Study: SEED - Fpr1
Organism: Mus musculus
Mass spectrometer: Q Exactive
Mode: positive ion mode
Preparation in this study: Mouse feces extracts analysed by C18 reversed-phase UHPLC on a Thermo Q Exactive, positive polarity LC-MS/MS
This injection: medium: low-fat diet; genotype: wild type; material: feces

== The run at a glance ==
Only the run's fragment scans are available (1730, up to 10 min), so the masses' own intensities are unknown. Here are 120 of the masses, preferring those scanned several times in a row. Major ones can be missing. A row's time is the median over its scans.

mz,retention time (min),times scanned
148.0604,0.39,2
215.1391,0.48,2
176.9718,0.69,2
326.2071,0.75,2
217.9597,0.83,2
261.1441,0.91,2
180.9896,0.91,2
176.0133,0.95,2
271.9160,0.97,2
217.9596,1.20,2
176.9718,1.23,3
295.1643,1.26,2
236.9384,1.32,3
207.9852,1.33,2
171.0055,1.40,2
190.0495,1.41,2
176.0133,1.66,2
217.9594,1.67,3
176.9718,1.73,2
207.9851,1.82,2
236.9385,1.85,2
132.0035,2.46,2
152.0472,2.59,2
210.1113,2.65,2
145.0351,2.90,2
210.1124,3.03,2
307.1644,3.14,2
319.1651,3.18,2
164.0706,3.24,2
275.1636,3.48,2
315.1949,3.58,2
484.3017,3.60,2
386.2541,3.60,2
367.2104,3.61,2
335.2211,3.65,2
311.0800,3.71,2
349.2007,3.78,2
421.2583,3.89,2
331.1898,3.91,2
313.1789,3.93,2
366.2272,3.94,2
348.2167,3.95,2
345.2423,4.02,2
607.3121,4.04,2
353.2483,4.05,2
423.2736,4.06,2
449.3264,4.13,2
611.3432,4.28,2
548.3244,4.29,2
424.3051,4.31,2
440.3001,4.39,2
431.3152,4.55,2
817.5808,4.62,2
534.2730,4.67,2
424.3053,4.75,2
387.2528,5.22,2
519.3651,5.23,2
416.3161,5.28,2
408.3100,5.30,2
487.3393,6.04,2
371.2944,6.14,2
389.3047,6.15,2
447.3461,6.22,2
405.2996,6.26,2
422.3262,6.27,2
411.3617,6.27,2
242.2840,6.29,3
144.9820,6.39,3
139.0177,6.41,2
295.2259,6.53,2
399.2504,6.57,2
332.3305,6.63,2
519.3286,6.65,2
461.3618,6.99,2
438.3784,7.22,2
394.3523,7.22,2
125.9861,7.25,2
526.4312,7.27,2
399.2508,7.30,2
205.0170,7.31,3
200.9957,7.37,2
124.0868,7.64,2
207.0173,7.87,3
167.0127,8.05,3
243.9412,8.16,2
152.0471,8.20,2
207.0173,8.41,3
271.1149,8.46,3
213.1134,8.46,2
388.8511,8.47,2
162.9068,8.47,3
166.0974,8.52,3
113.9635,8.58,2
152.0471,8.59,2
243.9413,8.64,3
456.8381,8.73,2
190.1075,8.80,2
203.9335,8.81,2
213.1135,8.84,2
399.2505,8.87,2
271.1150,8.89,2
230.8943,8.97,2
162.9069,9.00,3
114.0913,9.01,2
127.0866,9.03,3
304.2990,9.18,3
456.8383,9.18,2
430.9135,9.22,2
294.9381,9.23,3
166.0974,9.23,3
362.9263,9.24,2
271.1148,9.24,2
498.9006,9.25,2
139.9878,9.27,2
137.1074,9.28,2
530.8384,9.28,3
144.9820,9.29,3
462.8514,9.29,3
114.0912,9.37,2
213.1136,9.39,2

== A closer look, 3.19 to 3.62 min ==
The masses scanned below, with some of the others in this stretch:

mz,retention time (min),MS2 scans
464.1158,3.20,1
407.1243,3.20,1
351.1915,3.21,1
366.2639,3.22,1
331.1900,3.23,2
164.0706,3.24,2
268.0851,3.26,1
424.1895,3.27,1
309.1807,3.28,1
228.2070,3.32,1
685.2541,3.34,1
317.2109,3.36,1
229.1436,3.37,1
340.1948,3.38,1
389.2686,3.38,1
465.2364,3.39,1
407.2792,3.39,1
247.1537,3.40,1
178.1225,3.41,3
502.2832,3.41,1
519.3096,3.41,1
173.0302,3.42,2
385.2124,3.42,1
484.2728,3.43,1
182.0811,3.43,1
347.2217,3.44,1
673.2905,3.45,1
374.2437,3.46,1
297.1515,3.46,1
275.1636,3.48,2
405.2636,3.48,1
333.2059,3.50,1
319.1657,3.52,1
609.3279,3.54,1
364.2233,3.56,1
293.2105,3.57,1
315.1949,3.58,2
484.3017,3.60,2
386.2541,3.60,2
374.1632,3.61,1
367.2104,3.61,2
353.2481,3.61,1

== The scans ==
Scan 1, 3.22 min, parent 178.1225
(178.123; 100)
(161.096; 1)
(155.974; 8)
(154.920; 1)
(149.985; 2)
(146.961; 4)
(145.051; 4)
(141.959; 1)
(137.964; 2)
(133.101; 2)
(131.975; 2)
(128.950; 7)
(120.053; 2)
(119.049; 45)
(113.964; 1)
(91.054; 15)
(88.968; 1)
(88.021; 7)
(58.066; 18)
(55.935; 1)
Composition C11H16NO+; not identified further.
Structure candidates for C11H16NO [M]+, most likely first:
(2-formylphenyl)methyl-trimethylazanium, C[N+](C)(C)Cc1ccccc1C=O 28%
trimethyl(phenacyl)azanium, C[N+](C)(C)CC(=O)c1ccccc1 17%
(3-formylphenyl)methyl-trimethylazanium, C[N+](C)(C)Cc1cccc(C=O)c1 11%
(4-formylphenyl)methyl-trimethylazanium, C[N+](C)(C)Cc1ccc(C=O)cc1 7%
none of these 37%
Peaks:
178.123 precursor
133.101 C10H13+ loss of CH3NO
119.049 C8H7O+ loss of C3H9N
91.054 C7H7+ loss of C4H9NO
58.066 C3H8N+ loss of C8H8O

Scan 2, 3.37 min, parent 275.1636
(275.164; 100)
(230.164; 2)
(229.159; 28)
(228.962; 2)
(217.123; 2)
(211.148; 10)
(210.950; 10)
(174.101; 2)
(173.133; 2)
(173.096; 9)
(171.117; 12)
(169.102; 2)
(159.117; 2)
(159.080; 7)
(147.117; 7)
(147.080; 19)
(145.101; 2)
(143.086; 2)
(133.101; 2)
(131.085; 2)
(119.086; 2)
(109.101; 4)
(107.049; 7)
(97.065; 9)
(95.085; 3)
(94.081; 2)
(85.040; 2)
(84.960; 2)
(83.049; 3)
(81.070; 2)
Composition C17H23O3+; not identified further.
Peaks:
275.164 precursor
229.159 C16H21O+ loss of CH2O2
217.123 C14H17O2+ loss of C3H6O
211.148 C16H19+ loss of CH2O2 + H2O
173.133 C13H17+ loss of C4H6O3
173.096 C12H13O+ loss of C5H10O2
171.117 C13H15+ loss of C4H8O3
169.102 C13H13+ loss of C4H10O3
159.117 C12H15+ loss of C5H8O3
159.080 C11H11O+ loss of C6H12O2
147.117 C11H15+ loss of C6H8O3
147.080 C10H11O+ loss of C7H12O2
145.101 C11H13+ loss of C6H10O3
143.086 C11H11+ loss of C6H12O3
133.101 C10H13+ loss of C7H10O3
131.085 C10H11+ loss of C7H12O3
119.086 C9H11+ loss of C8H12O3
109.101 C8H13+ loss of C9H10O3
107.049 C7H7O+ loss of C10H16O2
97.065 C6H9O+ loss of C11H14O2
95.085 C7H11+ loss of C10H12O3
83.049 C5H7O+ loss of C12H16O2
81.070 C6H9+ loss of C11H14O3

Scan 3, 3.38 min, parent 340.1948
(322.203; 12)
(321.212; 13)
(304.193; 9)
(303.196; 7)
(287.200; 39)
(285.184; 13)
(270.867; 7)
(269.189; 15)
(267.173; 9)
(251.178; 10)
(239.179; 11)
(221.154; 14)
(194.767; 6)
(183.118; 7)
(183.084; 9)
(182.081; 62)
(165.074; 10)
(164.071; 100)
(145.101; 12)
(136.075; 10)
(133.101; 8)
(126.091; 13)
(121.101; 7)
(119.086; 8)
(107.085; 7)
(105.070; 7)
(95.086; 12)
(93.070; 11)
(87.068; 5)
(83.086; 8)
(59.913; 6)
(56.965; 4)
Small ions: 145.101 C11H13+, 133.101 C10H13+, 126.091 C7H12NO+, 121.101 C9H13+, 119.086 C9H11+, 107.085 C8H11+, 105.070 C8H9+, 95.086 C7H11+, 93.070 C7H9+, 83.086 C6H11+.

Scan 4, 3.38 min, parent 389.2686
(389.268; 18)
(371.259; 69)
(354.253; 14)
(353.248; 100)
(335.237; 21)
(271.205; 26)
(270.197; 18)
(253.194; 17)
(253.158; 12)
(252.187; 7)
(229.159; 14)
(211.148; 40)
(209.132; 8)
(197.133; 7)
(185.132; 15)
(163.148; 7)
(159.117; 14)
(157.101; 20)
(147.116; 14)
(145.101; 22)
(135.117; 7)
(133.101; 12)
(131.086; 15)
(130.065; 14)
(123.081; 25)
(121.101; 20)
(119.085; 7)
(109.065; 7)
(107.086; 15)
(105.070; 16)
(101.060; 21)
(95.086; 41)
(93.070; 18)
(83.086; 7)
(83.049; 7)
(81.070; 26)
Ion C24H37O4+, likely [M+H-2H2O]+ of C24H40O6; structure open. Class: Steroids and steroid derivatives.
Structure candidates, most likely first:
3beta,7alpha,12alpha-Trihydroxychol-5-en-24-oic Acid, CC(CCC(=O)O)C1CCC2C3C(O)C=C4CC(O)CCC4(C)C3CC(O)C12C as [M+H-H2O]+ 11%
CC(CCC(=O)O)C1CCC2C3C(O)C(O)C4CC(O)CCC4(C)C3CC(O)C12C as [M+H-2H2O]+ 5%
CC(CCC(=O)O)C1CCC2C3C(=O)C(O)C4CC(O)CCC4(C)C3CCC12C as [M+H-H2O]+ 4%
none of these 80%
Peaks:
389.268 precursor
371.259 C24H35O3+ loss of H2O
353.248 C24H33O2+ loss of 2 H2O
335.237 C24H31O+ loss of 3 H2O
271.205 C19H27O+ loss of C5H10O3
270.197 C19H26O+•
253.194 C19H25+ loss of C5H12O4
229.159 C16H21O+ loss of C8H16O3
211.148 C16H19+ loss of C8H18O4
209.132 C16H17+
197.133 C15H17+ loss of C9H20O4
185.132 C14H17+
163.148 C12H19+
159.117 C12H15+
157.101 C12H13+
147.116 C11H15+
145.101 C11H13+
135.117 C10H15+
133.101 C10H13+
131.086 C10H11+
123.081 C8H11O+
121.101 C9H13+
119.085 C9H11+
109.065 C7H9O+
107.086 C8H11+
105.070 C8H9+
101.060 C5H9O2+
95.086 C7H11+
93.070 C7H9+
83.086 C6H11+
83.049 C5H7O+
81.070 C6H9+

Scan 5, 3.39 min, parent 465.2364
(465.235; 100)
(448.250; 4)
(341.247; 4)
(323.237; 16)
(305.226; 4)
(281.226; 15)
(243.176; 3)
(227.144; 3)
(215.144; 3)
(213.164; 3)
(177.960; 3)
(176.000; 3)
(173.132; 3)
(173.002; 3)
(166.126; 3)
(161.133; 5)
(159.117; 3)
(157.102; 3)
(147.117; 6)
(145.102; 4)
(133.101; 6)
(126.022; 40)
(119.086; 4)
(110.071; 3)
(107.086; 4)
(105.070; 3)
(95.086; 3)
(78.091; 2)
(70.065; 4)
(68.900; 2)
Ion C25H34N2NaO5+, likely [M+Na]+ of C25H34N2O5; structure open. This ion alone may not settle the call.
Peaks:
465.235 precursor
341.247 C23H33O2+ loss of C2HN2NaO3
323.237 C23H31O+ loss of C2H3N2NaO4
305.226 C23H29+ loss of C2H5N2NaO5
281.226 C21H29+ loss of C4H5N2NaO5
227.144 C16H19O+
213.164 C16H21+
173.132 C13H17+
161.133 C12H17+
159.117 C12H15+
157.102 C12H13+
147.117 C11H15+
133.101 C10H13+
119.086 C9H11+
107.086 C8H11+
105.070 C8H9+
95.086 C7H11+
70.065 C4H8N+

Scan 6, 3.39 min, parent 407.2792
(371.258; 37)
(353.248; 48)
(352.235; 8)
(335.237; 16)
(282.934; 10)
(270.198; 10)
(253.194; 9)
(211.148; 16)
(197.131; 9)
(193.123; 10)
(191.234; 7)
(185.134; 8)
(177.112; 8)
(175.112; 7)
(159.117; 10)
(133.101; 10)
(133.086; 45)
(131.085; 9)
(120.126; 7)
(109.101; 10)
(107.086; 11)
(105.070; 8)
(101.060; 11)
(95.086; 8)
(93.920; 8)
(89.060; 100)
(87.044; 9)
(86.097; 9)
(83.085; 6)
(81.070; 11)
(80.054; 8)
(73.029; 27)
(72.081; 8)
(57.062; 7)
Tentative composition C24H39O5+.
Peaks:
371.258 C24H35O3+ loss of 2 H2O
353.248 C24H33O2+ loss of 3 H2O
335.237 C24H31O+
211.148 C16H19+
193.123 C12H17O2+
175.112 C12H15O+
159.117 C12H15+
133.101 C10H13+
131.085 C10H11+
109.101 C8H13+
107.086 C8H11+
105.070 C8H9+
101.060 C5H9O2+
95.086 C7H11+
87.044 C4H7O2+
83.085 C6H11+
81.070 C6H9+
73.029 C3H5O2+

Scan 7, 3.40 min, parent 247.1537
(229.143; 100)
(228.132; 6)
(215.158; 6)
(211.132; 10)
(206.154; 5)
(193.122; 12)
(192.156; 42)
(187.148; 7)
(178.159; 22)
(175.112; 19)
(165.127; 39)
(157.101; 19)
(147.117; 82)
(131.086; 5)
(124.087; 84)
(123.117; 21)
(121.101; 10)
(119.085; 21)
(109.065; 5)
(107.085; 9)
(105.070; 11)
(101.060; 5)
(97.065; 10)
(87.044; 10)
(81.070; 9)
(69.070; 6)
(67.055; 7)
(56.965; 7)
Ion C12H23O5+, likely [M+H]+ of C12H22O5; structure open.
Peaks:
229.143 C12H21O4+ loss of H2O
211.132 C12H19O3+ loss of 2 H2O
193.122 C12H17O2+ loss of 3 H2O
175.112 C12H15O+
165.127 C11H17O+
157.101 C12H13+
147.117 C11H15+
131.086 C10H11+
123.117 C9H15+ loss of C3H8O5
121.101 C9H13+
119.085 C9H11+
109.065 C7H9O+
107.085 C8H11+
105.070 C8H9+
101.060 C5H9O2+ loss of C7H14O3
97.065 C6H9O+ loss of C6H14O4
87.044 C4H7O2+ loss of C8H16O3
81.070 C6H9+ loss of C6H14O5
69.070 C5H9+ loss of C7H14O5
67.055 C5H7+ loss of C7H16O5

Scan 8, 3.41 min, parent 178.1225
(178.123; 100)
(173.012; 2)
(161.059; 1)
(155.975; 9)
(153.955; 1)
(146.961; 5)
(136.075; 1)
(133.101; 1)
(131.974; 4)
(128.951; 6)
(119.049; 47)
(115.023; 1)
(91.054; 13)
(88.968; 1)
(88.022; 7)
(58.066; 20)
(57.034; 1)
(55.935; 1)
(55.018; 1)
Composition C11H16NO+; not identified further.
Structure candidates for C11H16NO [M]+, most likely first:
(2-formylphenyl)methyl-trimethylazanium, C[N+](C)(C)Cc1ccccc1C=O 28%
trimethyl(phenacyl)azanium, C[N+](C)(C)CC(=O)c1ccccc1 17%
(3-formylphenyl)methyl-trimethylazanium, C[N+](C)(C)Cc1cccc(C=O)c1 11%
(4-formylphenyl)methyl-trimethylazanium, C[N+](C)(C)Cc1ccc(C=O)cc1 7%
none of these 37%
Peaks:
178.123 precursor
119.049 C8H7O+ loss of C3H9N
91.054 C7H7+ loss of C4H9NO
58.066 C3H8N+ loss of C8H8O

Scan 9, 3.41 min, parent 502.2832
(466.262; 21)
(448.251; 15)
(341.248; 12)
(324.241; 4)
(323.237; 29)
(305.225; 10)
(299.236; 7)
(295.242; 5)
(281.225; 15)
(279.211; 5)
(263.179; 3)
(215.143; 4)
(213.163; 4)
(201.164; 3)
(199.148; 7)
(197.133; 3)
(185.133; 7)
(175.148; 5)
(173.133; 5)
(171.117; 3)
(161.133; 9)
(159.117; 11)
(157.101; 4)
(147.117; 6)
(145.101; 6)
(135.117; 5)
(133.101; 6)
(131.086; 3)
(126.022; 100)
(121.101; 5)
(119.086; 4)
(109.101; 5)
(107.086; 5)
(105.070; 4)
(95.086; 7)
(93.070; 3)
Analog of taurohyocholic acid (CC(CCC(=O)NCCS(=O)(=O)O)C1CCC2C3C(O)C(O)C4CC(O)CCC4(C)C3CCC12C); mass difference -14.0157, -CH2. (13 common, 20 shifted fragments) So [M+H]+ of C25H43NO7S. Treat the relationship as a lead only.
Peaks:
466.262 C25H40NO5S+ loss of 2 H2O
448.251 C25H38NO4S+ loss of 3 H2O
341.248 C23H33O2+
323.237 C23H31O+
305.225 C23H29+
295.242 C22H31+
263.179 C20H23+
215.143 C15H19O+
213.163 C16H21+
199.148 C15H19+
197.133 C15H17+
185.133 C14H17+
175.148 C13H19+
173.133 C13H17+
171.117 C13H15+
161.133 C12H17+
159.117 C12H15+
147.117 C11H15+
145.101 C11H13+
133.101 C10H13+
126.022 C2H8NO3S+
119.086 C9H11+
109.101 C8H13+
107.086 C8H11+
105.070 C8H9+
95.086 C7H11+
93.070 C7H9+

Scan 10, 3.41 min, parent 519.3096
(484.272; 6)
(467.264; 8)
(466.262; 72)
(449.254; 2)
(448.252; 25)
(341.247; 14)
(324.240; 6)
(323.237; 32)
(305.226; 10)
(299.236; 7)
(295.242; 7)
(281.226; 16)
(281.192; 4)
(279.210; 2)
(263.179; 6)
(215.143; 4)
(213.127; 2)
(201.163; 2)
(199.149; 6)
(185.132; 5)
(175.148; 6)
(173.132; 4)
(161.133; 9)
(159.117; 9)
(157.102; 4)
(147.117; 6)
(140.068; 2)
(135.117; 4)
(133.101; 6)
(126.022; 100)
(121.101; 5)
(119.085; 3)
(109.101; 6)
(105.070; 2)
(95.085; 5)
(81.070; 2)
Elutes with scan 9, and the two masses fit one molecule, C25H43NO7S, as [M+H]+ there and [M+NH4]+ here. So this ion is probably C25H47N2O7S+.
Structure candidates for C25H43NO7S [M+NH4]+, most likely first:
CC(CC(=O)NCCS(=O)(=O)O)C1CCC2C3C(O)C(O)C4CC(O)CCC4(C)C3CCC12C (in silico) 10%
CC(CC(=O)NCCS(=O)(=O)O)C1CCC2C3C(O)CC4CC(O)CCC4(C)C3CC(O)C12C 8%
none of these 82%
Peaks:
484.272 C25H42NO6S+ loss of H2O + NH3
466.262 C25H40NO5S+ loss of 2 H2O + NH3
448.252 C25H38NO4S+
341.247 C23H33O2+
295.242 C22H31+
281.226 C21H29+
215.143 C15H19O+
199.149 C15H19+
185.132 C14H17+
175.148 C13H19+
173.132 C13H17+
161.133 C12H17+
159.117 C12H15+
157.102 C12H13+
147.117 C11H15+
133.101 C10H13+
126.022 C2H8NO3S+
121.101 C9H13+
109.101 C8H13+
95.085 C7H11+

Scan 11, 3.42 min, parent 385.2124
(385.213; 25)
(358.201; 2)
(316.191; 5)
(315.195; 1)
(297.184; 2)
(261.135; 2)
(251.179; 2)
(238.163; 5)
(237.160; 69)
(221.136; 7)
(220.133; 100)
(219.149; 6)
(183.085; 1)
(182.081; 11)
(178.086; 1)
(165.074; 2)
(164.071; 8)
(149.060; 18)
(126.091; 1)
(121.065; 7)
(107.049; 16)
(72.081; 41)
Composition C22H29N2O4+; not identified further.
Peaks:
385.213 precursor
316.191 C19H26NO3+ loss of C3H3NO
237.160 C13H21N2O2+ loss of C9H8O2
220.133 C13H18NO2+ loss of C9H11NO2
219.149 C13H19N2O+ loss of C9H10O3
182.081 C9H12NO3+
164.071 C9H10NO2+
149.060 C9H9O2+
121.065 C8H9O+
107.049 C7H7O+
72.081 C4H10N+

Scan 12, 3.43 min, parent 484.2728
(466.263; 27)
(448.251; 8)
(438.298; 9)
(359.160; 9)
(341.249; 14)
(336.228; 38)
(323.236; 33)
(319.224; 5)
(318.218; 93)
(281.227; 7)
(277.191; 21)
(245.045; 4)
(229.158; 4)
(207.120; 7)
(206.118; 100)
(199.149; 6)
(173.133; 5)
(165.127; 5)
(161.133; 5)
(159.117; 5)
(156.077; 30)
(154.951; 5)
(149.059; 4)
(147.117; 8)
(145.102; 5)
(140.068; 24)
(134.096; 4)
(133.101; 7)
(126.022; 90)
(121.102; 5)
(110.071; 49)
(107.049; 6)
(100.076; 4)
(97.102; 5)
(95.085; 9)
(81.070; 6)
Tentative composition C25H42NO6S+.
Peaks:
466.263 C25H40NO5S+ loss of H2O
448.251 C25H38NO4S+ loss of 2 H2O
336.228 C20H32O4+•
323.236 C23H31O+
318.218 C20H30O3+•
281.227 C21H29+
245.045 C13H9O5+
229.158 C16H21O+
206.118 C12H16NO2+
199.149 C15H19+
173.133 C13H17+
165.127 C11H17O+
161.133 C12H17+
159.117 C12H15+
149.059 C9H9O2+
147.117 C11H15+
145.102 C11H13+
134.096 C9H12N+
133.101 C10H13+
126.022 C2H8NO3S+
121.102 C9H13+
107.049 C7H7O+
97.102 C7H13+
95.085 C7H11+
81.070 C6H9+

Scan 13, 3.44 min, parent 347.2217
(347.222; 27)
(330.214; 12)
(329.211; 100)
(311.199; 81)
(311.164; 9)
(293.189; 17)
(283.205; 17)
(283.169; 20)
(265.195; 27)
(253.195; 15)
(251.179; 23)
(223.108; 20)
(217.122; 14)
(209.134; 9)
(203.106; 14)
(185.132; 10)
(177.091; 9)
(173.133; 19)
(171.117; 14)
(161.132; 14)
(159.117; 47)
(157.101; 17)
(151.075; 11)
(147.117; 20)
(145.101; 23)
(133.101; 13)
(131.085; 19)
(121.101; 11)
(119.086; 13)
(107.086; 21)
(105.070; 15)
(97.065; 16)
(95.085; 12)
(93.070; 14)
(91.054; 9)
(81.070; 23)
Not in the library, but it fragments like Digitoxigenin (CC12CCC(O)CC1CCC1C2CCC2(C)C(C3=CC(=O)OC3)CCC12O) offset by -28.0313 = -C2H4. 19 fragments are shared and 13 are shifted. So [M+H]+ of C21H30O4. The scaffold is a hypothesis.
Peaks:
347.222 precursor
329.211 C21H29O3+ loss of H2O
311.199 C21H27O2+ loss of 2 H2O
293.189 C21H25O+ loss of 3 H2O
265.195 C20H25+
251.179 C19H23+
217.122 C14H17O2+ loss of C7H14O2
203.106 C13H15O2+ loss of C8H16O2
185.132 C14H17+ loss of C7H14O4
177.091 C11H13O2+ loss of C10H18O2
173.133 C13H17+ loss of C8H14O4
171.117 C13H15+ loss of C8H16O4
161.132 C12H17+ loss of C9H14O4
159.117 C12H15+ loss of C9H16O4
157.101 C12H13+ loss of C9H18O4
147.117 C11H15+
145.101 C11H13+
133.101 C10H13+
131.085 C10H11+
121.101 C9H13+
119.086 C9H11+
107.086 C8H11+
105.070 C8H9+
95.085 C7H11+
93.070 C7H9+
91.054 C7H7+
81.070 C6H9+

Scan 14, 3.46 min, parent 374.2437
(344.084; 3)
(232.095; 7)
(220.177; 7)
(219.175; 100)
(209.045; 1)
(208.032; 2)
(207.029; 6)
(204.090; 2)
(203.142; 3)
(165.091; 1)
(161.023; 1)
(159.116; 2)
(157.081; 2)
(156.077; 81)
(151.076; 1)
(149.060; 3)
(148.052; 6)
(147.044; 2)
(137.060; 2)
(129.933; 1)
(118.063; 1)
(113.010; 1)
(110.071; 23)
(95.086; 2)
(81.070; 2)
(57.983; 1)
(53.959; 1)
Ion C21H32N3O3+, likely [M+H]+ of C21H31N3O3; structure open. Class: Carboxylic acids and derivatives.
Structure candidates for C21H31N3O3 [M+H]+, most likely first:
CC(C)(C)c1cc(CNC(Cc2cnc[nH]2)C(=O)O)cc(C(C)(C)C)c1O (in silico) 20%
none of these 80%
Peaks:
219.175 C15H23O+ loss of C6H9N3O2
156.077 C6H10N3O2+
110.071 C5H8N3+

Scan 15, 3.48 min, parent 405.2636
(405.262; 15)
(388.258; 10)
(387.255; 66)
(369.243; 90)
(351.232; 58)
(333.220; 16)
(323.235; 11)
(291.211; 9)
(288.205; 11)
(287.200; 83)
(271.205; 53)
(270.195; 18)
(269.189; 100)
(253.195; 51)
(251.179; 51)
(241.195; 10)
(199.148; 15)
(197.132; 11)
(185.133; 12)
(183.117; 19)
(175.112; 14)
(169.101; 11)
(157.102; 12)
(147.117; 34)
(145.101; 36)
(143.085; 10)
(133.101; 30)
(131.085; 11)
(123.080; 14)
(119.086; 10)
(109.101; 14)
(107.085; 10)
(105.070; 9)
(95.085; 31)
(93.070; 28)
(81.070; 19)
Composition C24H37O5+; not identified further. Class: Steroids and steroid derivatives. This scan alone may not settle the call.
Peaks:
405.262 precursor
369.243 C24H33O3+ loss of 2 H2O
351.232 C24H31O2+ loss of 3 H2O
333.220 C24H29O+
291.211 C22H27+
287.200 C19H27O2+ loss of C5H10O3
271.205 C19H27O+ loss of C5H10O4
269.189 C19H25O+ loss of C5H12O4
253.195 C19H25+ loss of C5H12O5
241.195 C18H25+ loss of C6H12O5
199.148 C15H19+
197.132 C15H17+
185.133 C14H17+
183.117 C14H15+
175.112 C12H15O+
169.101 C13H13+
157.102 C12H13+
147.117 C11H15+
145.101 C11H13+
143.085 C11H11+
133.101 C10H13+
131.085 C10H11+
123.080 C8H11O+
119.086 C9H11+
109.101 C8H13+
107.085 C8H11+
105.070 C8H9+
95.085 C7H11+
93.070 C7H9+
81.070 C6H9+

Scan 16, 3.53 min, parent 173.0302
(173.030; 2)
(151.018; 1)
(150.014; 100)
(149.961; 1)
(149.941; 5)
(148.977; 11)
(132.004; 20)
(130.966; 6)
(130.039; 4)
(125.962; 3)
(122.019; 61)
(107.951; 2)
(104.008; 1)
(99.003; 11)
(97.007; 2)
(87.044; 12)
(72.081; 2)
Likely inorganic or metal-containing ion. This scan alone may not settle the call.

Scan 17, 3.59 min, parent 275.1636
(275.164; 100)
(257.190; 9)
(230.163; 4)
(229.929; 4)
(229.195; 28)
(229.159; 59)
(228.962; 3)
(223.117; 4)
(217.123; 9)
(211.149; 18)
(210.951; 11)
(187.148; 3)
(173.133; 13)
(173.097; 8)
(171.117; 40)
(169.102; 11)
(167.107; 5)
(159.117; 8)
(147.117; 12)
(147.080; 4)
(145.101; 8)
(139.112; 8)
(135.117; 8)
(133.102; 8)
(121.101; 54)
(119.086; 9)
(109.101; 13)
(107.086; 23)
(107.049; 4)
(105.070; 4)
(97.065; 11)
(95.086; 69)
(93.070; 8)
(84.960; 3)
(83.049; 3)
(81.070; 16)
Composition C17H23O3+; not identified further.
Peaks:
275.164 precursor
229.159 C16H21O+ loss of CH2O2
217.123 C14H17O2+ loss of C3H6O
211.149 C16H19+ loss of CH2O2 + H2O
187.148 C14H19+ loss of C3H4O3
173.133 C13H17+ loss of C4H6O3
173.097 C12H13O+ loss of C5H10O2
171.117 C13H15+ loss of C4H8O3
169.102 C13H13+ loss of C4H10O3
167.107 C10H15O2+ loss of C7H8O
159.117 C12H15+ loss of C5H8O3
147.117 C11H15+ loss of C6H8O3
147.080 C10H11O+ loss of C7H12O2
145.101 C11H13+ loss of C6H10O3
139.112 C9H15O+ loss of C8H8O2
135.117 C10H15+ loss of C7H8O3
133.102 C10H13+ loss of C7H10O3
121.101 C9H13+ loss of C8H10O3
119.086 C9H11+ loss of C8H12O3
109.101 C8H13+ loss of C9H10O3
107.086 C8H11+ loss of C9H12O3
107.049 C7H7O+ loss of C10H16O2
105.070 C8H9+ loss of C9H14O3
97.065 C6H9O+ loss of C11H14O2
95.086 C7H11+ loss of C10H12O3
93.070 C7H9+ loss of C10H14O3
83.049 C5H7O+ loss of C12H16O2
81.070 C6H9+ loss of C11H14O3

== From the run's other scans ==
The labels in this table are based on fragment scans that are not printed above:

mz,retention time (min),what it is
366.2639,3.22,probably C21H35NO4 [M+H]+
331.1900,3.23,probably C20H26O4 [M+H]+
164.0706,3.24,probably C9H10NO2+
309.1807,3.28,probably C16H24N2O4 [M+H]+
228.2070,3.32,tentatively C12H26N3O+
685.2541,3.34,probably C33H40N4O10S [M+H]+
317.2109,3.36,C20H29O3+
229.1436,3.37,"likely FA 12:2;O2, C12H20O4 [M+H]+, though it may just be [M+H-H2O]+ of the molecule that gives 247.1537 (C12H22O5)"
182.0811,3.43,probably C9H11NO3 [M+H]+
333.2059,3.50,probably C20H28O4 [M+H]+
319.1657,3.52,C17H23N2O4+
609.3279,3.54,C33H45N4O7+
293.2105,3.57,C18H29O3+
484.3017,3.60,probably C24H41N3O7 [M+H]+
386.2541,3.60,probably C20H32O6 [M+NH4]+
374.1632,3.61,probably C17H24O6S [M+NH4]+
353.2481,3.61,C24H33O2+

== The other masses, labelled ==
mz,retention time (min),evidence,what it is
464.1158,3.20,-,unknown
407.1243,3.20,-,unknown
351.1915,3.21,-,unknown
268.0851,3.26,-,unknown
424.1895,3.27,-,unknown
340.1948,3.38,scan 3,unknown
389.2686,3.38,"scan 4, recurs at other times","probably C24H40O6 [M+H-2H2O]+ (perhaps background, or a peak's tail)"
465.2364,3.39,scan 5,probably C25H34N2O5 [M+Na]+
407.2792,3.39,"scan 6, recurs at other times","tentatively C24H39O5+ (perhaps background, or a peak's tail)"
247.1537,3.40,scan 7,probably C12H22O5 [M+H]+
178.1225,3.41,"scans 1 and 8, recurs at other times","C11H16NO+ (perhaps background, or a peak's tail)"
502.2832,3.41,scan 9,probably C25H43NO7S [M+H]+
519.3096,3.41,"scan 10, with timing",probably [M+NH4]+ of the molecule that gives 502.2832 (C25H43NO7S)
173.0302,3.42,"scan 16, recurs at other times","probably an inorganic or metal-containing ion (perhaps background, or a peak's tail)"
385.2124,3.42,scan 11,C22H29N2O4+
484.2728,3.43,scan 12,tentatively C25H42NO6S+
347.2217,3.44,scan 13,probably C21H30O4 [M+H]+
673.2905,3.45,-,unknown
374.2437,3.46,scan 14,probably C21H31N3O3 [M+H]+
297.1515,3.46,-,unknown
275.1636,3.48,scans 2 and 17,C17H23O3+
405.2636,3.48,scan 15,probably C24H37O5+
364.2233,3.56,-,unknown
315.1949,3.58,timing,probably [M+H-H2O]+ of the molecule that gives 333.2059 (C20H28O4)
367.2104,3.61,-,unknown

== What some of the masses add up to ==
- At 3.41 min, 2 masses probably come from one molecule, C25H43NO7S: 502.2832 [M+H]+ and 519.3096 [M+NH4]+.
- At 3.50 min, 2 masses probably come from one molecule, C20H28O4: 333.2059 [M+H]+ and 315.1949 [M+H-H2O]+.